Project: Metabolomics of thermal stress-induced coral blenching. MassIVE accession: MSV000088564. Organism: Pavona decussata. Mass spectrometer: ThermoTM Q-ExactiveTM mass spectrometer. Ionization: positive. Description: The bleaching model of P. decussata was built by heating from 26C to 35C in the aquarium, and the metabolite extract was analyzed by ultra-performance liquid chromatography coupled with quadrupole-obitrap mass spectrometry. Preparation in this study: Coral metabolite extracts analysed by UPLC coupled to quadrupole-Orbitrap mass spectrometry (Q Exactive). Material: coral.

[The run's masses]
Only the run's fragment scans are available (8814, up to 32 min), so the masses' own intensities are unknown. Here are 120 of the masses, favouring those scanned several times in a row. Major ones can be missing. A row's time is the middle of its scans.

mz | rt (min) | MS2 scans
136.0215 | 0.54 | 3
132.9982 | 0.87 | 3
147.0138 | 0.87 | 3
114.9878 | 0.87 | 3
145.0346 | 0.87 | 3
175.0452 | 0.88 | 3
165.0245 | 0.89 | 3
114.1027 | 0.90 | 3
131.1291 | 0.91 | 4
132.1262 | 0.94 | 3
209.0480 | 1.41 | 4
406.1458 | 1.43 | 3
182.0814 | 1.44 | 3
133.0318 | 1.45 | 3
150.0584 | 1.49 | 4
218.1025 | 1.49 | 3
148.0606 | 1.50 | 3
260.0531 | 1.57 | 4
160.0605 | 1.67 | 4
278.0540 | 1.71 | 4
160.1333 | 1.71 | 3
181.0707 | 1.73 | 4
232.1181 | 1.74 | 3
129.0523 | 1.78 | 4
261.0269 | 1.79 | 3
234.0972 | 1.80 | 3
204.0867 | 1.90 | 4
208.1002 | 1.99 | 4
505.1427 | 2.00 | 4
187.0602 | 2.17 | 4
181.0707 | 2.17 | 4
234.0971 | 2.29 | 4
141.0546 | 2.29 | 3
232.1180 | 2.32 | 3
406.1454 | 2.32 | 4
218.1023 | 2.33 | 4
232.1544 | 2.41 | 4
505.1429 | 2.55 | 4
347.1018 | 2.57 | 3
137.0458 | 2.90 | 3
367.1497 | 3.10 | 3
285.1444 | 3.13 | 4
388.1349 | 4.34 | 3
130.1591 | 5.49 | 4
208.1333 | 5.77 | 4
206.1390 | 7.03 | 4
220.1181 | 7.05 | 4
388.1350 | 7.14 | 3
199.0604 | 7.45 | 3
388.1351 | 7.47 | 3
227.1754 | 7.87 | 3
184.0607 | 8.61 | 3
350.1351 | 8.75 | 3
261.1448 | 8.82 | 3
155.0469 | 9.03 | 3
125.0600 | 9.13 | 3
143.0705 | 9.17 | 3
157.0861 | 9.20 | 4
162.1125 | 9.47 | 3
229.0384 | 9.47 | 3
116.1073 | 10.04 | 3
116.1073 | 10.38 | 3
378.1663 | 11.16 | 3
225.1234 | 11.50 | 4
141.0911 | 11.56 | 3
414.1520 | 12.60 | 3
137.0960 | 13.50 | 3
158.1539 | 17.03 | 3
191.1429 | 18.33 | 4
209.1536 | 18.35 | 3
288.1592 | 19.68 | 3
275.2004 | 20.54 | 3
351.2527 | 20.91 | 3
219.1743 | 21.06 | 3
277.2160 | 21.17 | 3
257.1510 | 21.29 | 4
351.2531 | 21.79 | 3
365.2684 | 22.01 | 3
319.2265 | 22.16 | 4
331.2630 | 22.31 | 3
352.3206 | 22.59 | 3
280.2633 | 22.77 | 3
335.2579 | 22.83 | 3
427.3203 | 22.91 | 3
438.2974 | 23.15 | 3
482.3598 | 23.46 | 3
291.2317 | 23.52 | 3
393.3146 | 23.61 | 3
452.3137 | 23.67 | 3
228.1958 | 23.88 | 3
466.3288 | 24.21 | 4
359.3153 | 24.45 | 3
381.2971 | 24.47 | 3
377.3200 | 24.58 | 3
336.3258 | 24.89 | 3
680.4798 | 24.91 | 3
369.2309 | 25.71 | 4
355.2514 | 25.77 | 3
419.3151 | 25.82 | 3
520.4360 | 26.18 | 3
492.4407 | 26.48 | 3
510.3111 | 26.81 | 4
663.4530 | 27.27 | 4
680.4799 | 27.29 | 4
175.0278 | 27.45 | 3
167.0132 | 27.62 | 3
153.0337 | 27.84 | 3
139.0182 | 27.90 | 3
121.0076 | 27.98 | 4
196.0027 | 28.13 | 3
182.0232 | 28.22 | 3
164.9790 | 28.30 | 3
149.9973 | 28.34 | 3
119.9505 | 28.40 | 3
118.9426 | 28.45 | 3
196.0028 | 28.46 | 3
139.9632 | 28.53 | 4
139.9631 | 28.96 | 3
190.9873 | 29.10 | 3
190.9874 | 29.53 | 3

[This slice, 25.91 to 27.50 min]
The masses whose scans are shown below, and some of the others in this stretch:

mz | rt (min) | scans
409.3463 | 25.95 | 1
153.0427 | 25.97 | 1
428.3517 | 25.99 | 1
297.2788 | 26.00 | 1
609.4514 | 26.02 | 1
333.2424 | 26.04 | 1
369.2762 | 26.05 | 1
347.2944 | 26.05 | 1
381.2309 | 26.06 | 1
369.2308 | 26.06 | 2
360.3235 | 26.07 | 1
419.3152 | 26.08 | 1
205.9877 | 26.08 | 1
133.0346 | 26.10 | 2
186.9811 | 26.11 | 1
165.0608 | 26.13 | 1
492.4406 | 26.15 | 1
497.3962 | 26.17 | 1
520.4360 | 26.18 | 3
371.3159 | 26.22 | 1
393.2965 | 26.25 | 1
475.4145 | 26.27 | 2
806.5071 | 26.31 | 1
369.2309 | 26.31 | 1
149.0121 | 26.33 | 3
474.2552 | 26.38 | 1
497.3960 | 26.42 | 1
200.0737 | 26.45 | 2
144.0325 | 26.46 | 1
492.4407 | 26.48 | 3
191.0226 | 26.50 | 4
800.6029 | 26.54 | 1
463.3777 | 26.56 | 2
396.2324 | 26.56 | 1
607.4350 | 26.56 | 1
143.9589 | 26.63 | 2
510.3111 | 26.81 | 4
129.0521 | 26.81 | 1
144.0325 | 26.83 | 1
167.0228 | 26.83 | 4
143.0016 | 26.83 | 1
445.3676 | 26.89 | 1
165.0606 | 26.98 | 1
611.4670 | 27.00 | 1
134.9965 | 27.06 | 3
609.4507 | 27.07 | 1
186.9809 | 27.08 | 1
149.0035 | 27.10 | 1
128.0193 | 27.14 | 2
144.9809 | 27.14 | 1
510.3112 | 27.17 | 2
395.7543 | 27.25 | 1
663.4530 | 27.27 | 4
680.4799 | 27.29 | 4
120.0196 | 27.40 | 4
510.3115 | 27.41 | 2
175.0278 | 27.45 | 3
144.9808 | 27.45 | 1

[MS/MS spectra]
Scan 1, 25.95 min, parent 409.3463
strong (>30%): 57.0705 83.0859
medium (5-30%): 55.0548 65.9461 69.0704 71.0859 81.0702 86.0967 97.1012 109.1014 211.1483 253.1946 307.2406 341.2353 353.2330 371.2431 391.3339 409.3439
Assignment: Ion formula probably C29H45O+. Estimated probability 0.78.
Assigned peaks:
m/z 55.0548 C4H7+
m/z 57.0705 C4H9+
m/z 69.0704 C5H9+
m/z 71.0859 C5H11+
m/z 81.0702 C6H9+
m/z 83.0859 C6H11+
m/z 97.1012 C7H13+
m/z 109.1014 C8H13+
m/z 211.1483 C16H19+
m/z 409.3439 C29H45O+ precursor

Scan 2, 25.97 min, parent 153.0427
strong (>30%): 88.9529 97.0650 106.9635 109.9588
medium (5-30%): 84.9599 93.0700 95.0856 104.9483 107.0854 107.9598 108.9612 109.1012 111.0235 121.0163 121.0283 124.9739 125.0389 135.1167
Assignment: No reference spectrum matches. No confident formula. Precursor loses CH4O to 121.0163.

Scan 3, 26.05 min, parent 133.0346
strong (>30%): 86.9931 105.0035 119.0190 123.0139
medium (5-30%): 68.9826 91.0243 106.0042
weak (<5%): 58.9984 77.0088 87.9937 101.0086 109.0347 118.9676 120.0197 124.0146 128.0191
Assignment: Likely magnesium adduct ion: MgC3H9O4+. Estimated probability 0.97.

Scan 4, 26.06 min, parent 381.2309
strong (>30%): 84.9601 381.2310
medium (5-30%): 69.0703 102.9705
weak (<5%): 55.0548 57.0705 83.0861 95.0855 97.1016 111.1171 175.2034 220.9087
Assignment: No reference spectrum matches. No confident formula. By mass alone: 111.1171 C8H15+, 69.0703 C5H9+, 57.0705 C4H9+.

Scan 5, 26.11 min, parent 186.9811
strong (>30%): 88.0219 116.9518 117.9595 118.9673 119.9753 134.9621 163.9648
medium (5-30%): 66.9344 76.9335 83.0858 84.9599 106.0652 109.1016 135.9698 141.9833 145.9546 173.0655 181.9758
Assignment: Reads as inorganic or metal-containing ion. Estimated probability 0.80.

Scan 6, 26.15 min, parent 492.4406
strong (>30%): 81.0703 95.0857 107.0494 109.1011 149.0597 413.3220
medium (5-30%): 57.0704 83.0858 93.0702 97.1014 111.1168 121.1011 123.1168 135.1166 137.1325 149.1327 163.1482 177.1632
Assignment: Ion formula C31H58NO3+; adduct and structure open. This ion alone may not settle the call. Estimated probability 0.91.
Assigned peaks:
m/z 57.0704 C4H9+
m/z 81.0703 C6H9+
m/z 83.0858 C6H11+
m/z 93.0702 C7H9+
m/z 95.0857 C7H11+
m/z 97.1014 C7H13+
m/z 107.0494 C7H7O+
m/z 109.1011 C8H13+
m/z 111.1168 C8H15+
m/z 121.1011 C9H13+
m/z 123.1168 C9H15+
m/z 135.1166 C10H15+
m/z 137.1325 C10H17+
m/z 149.0597 C9H9O2+
m/z 149.1327 C11H17+
m/z 163.1482 C12H19+
m/z 177.1632 C13H21+

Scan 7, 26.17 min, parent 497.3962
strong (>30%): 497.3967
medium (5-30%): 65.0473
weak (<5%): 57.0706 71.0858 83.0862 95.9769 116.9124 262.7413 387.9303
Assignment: Ion formula C31H54NaO3+; adduct and structure open. This ion alone may not settle the call.

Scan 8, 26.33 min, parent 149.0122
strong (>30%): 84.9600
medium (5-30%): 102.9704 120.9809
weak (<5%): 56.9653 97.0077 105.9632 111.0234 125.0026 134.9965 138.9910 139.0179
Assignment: Likely calcium adduct ion: CaC3H9O4+. Estimated probability 0.72.

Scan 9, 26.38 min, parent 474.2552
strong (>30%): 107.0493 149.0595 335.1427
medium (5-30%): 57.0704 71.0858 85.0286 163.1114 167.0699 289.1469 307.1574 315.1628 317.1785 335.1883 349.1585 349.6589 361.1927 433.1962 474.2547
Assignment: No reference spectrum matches. No confident formula. By mass alone: 107.0493 C7H7O+, 85.0286 C4H5O2+, 71.0858 C5H11+, 57.0704 C4H9+.

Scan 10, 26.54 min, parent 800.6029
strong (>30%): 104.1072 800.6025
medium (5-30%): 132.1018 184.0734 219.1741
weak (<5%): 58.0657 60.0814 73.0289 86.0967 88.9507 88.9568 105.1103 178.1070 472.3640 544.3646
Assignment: Ion formula probably C48H82NO8+.
Assigned peaks:
m/z 60.0814 C3H10N+
m/z 86.0967 C5H12N+
m/z 104.1072 C5H14NO+
m/z 132.1018 C6H14NO2+
m/z 178.1070 C7H16NO4+
m/z 219.1741 C15H23O+
m/z 800.6025 C48H82NO8+ precursor

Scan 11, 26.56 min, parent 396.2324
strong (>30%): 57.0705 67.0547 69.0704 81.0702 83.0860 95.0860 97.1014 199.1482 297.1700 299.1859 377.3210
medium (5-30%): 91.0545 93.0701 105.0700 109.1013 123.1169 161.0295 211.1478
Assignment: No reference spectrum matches. No confident formula. By mass alone: 123.1169 C9H15+, 109.1013 C8H13+, 105.0700 C8H9+, 97.1014 C7H13+, 95.0860 C7H11+, 93.0701 C7H9+, 91.0545 C7H7+, 83.0860 C6H11+, 81.0702 C6H9+, 69.0704 C5H9+, 67.0547 C5H7+, 57.0705 C4H9+. Possible markers: 91.0545 (benzyl or tropylium).

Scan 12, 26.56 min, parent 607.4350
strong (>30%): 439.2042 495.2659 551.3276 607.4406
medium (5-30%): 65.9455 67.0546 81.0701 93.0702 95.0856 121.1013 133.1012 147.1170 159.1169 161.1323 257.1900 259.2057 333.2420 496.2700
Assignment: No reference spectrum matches. No confident formula. By mass alone: 161.1323 C12H17+, 159.1169 C12H15+, 147.1170 C11H15+, 133.1012 C10H13+, 121.1013 C9H13+, 95.0856 C7H11+, 93.0702 C7H9+, 81.0701 C6H9+, 67.0546 C5H7+.

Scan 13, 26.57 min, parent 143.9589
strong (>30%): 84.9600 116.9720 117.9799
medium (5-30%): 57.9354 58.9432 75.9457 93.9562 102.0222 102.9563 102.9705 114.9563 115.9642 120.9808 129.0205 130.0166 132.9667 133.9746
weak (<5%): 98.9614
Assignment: Reads as inorganic or metal-containing ion. Estimated probability 0.80.

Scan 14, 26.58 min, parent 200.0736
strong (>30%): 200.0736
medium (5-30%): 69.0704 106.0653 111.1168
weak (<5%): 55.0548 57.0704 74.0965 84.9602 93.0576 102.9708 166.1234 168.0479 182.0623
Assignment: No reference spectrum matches. No confident formula. By mass alone: 106.0653 C7H8N+, 74.0965 C4H12N+, 69.0704 C5H9+, 57.0704 C4H9+, 55.0548 C4H7+.

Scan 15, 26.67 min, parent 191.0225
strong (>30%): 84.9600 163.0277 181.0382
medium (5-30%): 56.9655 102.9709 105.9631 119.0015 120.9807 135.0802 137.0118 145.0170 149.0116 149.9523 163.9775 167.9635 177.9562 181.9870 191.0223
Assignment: Likely calcium adduct ion: CaC5H11O5+. Estimated probability 0.67.

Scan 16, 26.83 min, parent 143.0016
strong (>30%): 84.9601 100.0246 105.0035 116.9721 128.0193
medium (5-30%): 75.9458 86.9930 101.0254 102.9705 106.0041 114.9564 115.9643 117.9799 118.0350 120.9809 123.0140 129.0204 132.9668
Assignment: Reads as inorganic or metal-containing ion. Estimated probability 0.80.

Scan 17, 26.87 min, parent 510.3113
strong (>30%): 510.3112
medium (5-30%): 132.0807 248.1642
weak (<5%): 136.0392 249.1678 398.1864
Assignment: Tentatively Cyasorb, CCCCCCCCOc1ccc(-c2nc(-c3ccc(C)cc3C)nc(-c3ccc(C)cc3C)n2)c(O)c1 (C33H39N3O2, [M+H]+). Estimated probability 0.63.
Assigned peaks:
m/z 132.0807 C9H10N+
m/z 136.0392 C7H6NO2+
m/z 248.1642 C15H22NO2+
m/z 398.1864 C25H24N3O2+
m/z 510.3112 C33H40N3O2+ precursor
Candidates for C33H39N3O2 [M+H]+, with the chance of each:
Cyasorb, CCCCCCCCOc1ccc(-c2nc(-c3ccc(C)cc3C)nc(-c3ccc(C)cc3C)n2)c(O)c1 0.63
CCCCC(CC)COc1ccc(-c2nc(-c3ccc(C)cc3C)nc(-c3ccc(C)cc3C)n2)c(O)c1 0.03
none of these 0.34

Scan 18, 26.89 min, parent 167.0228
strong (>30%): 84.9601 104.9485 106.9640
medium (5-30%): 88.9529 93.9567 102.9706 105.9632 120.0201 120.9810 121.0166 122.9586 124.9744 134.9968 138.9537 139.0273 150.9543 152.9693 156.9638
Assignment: Reads as inorganic or metal-containing ion. Estimated probability 0.80.

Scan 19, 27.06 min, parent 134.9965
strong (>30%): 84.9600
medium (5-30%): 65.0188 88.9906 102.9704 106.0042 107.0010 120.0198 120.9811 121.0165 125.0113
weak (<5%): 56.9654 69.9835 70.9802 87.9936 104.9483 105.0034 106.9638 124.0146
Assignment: Reads as metal adduct ion. Estimated probability 0.83.

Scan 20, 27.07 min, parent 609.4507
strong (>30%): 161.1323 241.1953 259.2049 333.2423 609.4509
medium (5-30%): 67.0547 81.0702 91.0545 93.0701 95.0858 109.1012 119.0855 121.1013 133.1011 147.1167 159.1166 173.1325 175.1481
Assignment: Ion formula probably C39H61O5+.
Assigned peaks:
m/z 67.0547 C5H7+
m/z 81.0702 C6H9+
m/z 91.0545 C7H7+
m/z 93.0701 C7H9+
m/z 95.0858 C7H11+
m/z 109.1012 C8H13+
m/z 119.0855 C9H11+
m/z 121.1013 C9H13+
m/z 133.1011 C10H13+
m/z 147.1167 C11H15+
m/z 159.1166 C12H15+
m/z 161.1323 C12H17+
m/z 173.1325 C13H17+
m/z 175.1481 C13H19+
m/z 241.1953 C18H25+
m/z 333.2423 C21H33O3+
m/z 609.4509 C39H61O5+ precursor

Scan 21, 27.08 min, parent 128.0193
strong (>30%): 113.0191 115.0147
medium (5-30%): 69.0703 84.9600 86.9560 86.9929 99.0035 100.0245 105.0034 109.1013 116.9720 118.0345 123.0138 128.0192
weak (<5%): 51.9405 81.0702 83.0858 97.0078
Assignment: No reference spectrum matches. No confident formula. Precursor loses CO to 100.0245.

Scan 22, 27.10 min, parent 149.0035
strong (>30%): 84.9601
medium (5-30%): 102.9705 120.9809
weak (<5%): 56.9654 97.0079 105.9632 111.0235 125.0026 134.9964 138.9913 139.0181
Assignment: Reads as inorganic or metal-containing ion. Estimated probability 0.80.

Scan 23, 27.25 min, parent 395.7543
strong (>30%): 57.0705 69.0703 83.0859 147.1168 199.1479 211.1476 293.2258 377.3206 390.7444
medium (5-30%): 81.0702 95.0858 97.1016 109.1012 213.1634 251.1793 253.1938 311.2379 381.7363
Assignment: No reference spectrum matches. No confident formula. By mass alone: 147.1168 C11H15+, 109.1012 C8H13+, 97.1016 C7H13+, 95.0858 C7H11+, 83.0859 C6H11+, 81.0702 C6H9+, 69.0703 C5H9+, 57.0705 C4H9+.

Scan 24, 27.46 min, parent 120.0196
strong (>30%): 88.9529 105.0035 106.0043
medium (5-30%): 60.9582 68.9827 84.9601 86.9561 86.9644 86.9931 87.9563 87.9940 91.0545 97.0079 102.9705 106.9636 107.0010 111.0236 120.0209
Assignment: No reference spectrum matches. No confident formula. Precursor loses CH4O to 87.9940.

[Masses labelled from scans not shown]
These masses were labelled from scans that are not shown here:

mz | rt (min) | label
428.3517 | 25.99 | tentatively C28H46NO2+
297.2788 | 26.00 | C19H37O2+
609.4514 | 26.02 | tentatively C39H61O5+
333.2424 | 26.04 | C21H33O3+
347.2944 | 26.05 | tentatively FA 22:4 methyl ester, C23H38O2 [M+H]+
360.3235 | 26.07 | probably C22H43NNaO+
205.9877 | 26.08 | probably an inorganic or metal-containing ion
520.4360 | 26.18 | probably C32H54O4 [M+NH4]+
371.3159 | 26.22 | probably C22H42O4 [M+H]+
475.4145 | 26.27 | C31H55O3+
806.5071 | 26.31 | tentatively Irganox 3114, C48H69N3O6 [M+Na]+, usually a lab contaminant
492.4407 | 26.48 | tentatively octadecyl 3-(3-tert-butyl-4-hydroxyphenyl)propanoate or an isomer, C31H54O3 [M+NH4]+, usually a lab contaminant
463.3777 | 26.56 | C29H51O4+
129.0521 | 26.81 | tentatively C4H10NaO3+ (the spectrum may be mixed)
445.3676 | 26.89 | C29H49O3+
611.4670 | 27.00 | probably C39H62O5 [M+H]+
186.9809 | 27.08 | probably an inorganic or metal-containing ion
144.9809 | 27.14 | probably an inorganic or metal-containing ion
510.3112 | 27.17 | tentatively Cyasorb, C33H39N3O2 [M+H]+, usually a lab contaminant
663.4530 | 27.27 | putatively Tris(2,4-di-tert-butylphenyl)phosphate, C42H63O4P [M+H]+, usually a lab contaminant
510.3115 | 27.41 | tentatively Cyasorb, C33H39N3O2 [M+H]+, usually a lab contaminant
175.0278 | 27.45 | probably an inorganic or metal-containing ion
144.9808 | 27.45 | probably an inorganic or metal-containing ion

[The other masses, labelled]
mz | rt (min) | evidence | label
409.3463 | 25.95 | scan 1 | tentatively C29H45O+
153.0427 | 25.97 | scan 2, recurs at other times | no label (perhaps background, or a peak's tail)
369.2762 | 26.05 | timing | probably [M+Na]+ of the molecule that gives 347.2944 (tentatively FA 22:4 methyl ester)
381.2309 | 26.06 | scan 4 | no label
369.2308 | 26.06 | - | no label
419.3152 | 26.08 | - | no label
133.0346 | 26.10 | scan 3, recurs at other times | probably a magnesium adduct ion (perhaps background, or a peak's tail)
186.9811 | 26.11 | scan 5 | probably an inorganic or metal-containing ion
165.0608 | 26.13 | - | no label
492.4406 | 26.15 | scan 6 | probably C31H58NO3+
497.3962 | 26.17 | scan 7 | probably C31H54NaO3+
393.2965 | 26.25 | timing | probably [M+Na]+ of the molecule that gives 371.3159 (C22H42O4)
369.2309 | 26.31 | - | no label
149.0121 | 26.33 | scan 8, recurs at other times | probably a calcium adduct ion (perhaps background, or a peak's tail)
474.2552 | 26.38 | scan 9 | no label
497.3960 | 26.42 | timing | probably [M+Na]+ of the molecule that gives 492.4407 (C31H54O3), usually a lab contaminant
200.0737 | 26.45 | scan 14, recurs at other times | no label (perhaps background, or a peak's tail)
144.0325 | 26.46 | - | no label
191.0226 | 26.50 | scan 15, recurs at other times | probably a calcium adduct ion (perhaps background, or a peak's tail)
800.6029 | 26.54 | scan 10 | tentatively C48H82NO8+
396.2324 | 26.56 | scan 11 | no label
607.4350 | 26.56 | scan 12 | no label
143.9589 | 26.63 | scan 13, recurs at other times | probably an inorganic or metal-containing ion (perhaps background, or a peak's tail)
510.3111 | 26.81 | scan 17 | tentatively Cyasorb, C33H39N3O2 [M+H]+, usually a lab contaminant
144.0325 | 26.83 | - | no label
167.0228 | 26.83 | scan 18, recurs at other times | probably an inorganic or metal-containing ion (perhaps background, or a peak's tail)
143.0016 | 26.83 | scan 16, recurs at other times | probably an inorganic or metal-containing ion (perhaps background, or a peak's tail)
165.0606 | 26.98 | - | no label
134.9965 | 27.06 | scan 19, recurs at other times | probably a metal adduct ion (perhaps background, or a peak's tail)
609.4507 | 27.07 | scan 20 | tentatively C39H61O5+
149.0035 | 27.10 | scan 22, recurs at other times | probably an inorganic or metal-containing ion (perhaps background, or a peak's tail)
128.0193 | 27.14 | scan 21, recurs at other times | no label (perhaps background, or a peak's tail)
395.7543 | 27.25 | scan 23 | no label
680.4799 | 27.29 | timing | probably [M+NH4]+ of the molecule that gives 663.4530 (putatively Tris(2,4-di-tert-butylphenyl)phosphate), usually a lab contaminant
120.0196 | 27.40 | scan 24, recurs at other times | no label (perhaps background, or a peak's tail)

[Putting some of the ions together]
- At 26.05 min, 2 masses probably come from one molecule, tentatively FA 22:4 methyl ester (C23H38O2): 347.2944 [M+H]+ and 369.2762 [M+Na]+.
- At 26.22 min, 2 masses probably come from one molecule, C22H42O4: 371.3159 [M+H]+ and 393.2965 [M+Na]+.
- At 26.48 min, 2 masses probably come from one molecule, tentatively octadecyl 3-(3-tert-butyl-4-hydroxyphenyl)propanoate or an isomer (C31H54O3), usually a lab contaminant: 492.4407 [M+NH4]+ and 497.3960 [M+Na]+.
- At 27.27 min, 2 masses probably come from one molecule, putatively Tris(2,4-di-tert-butylphenyl)phosphate (C42H63O4P), usually a lab contaminant: 663.4530 [M+H]+ and 680.4799 [M+NH4]+.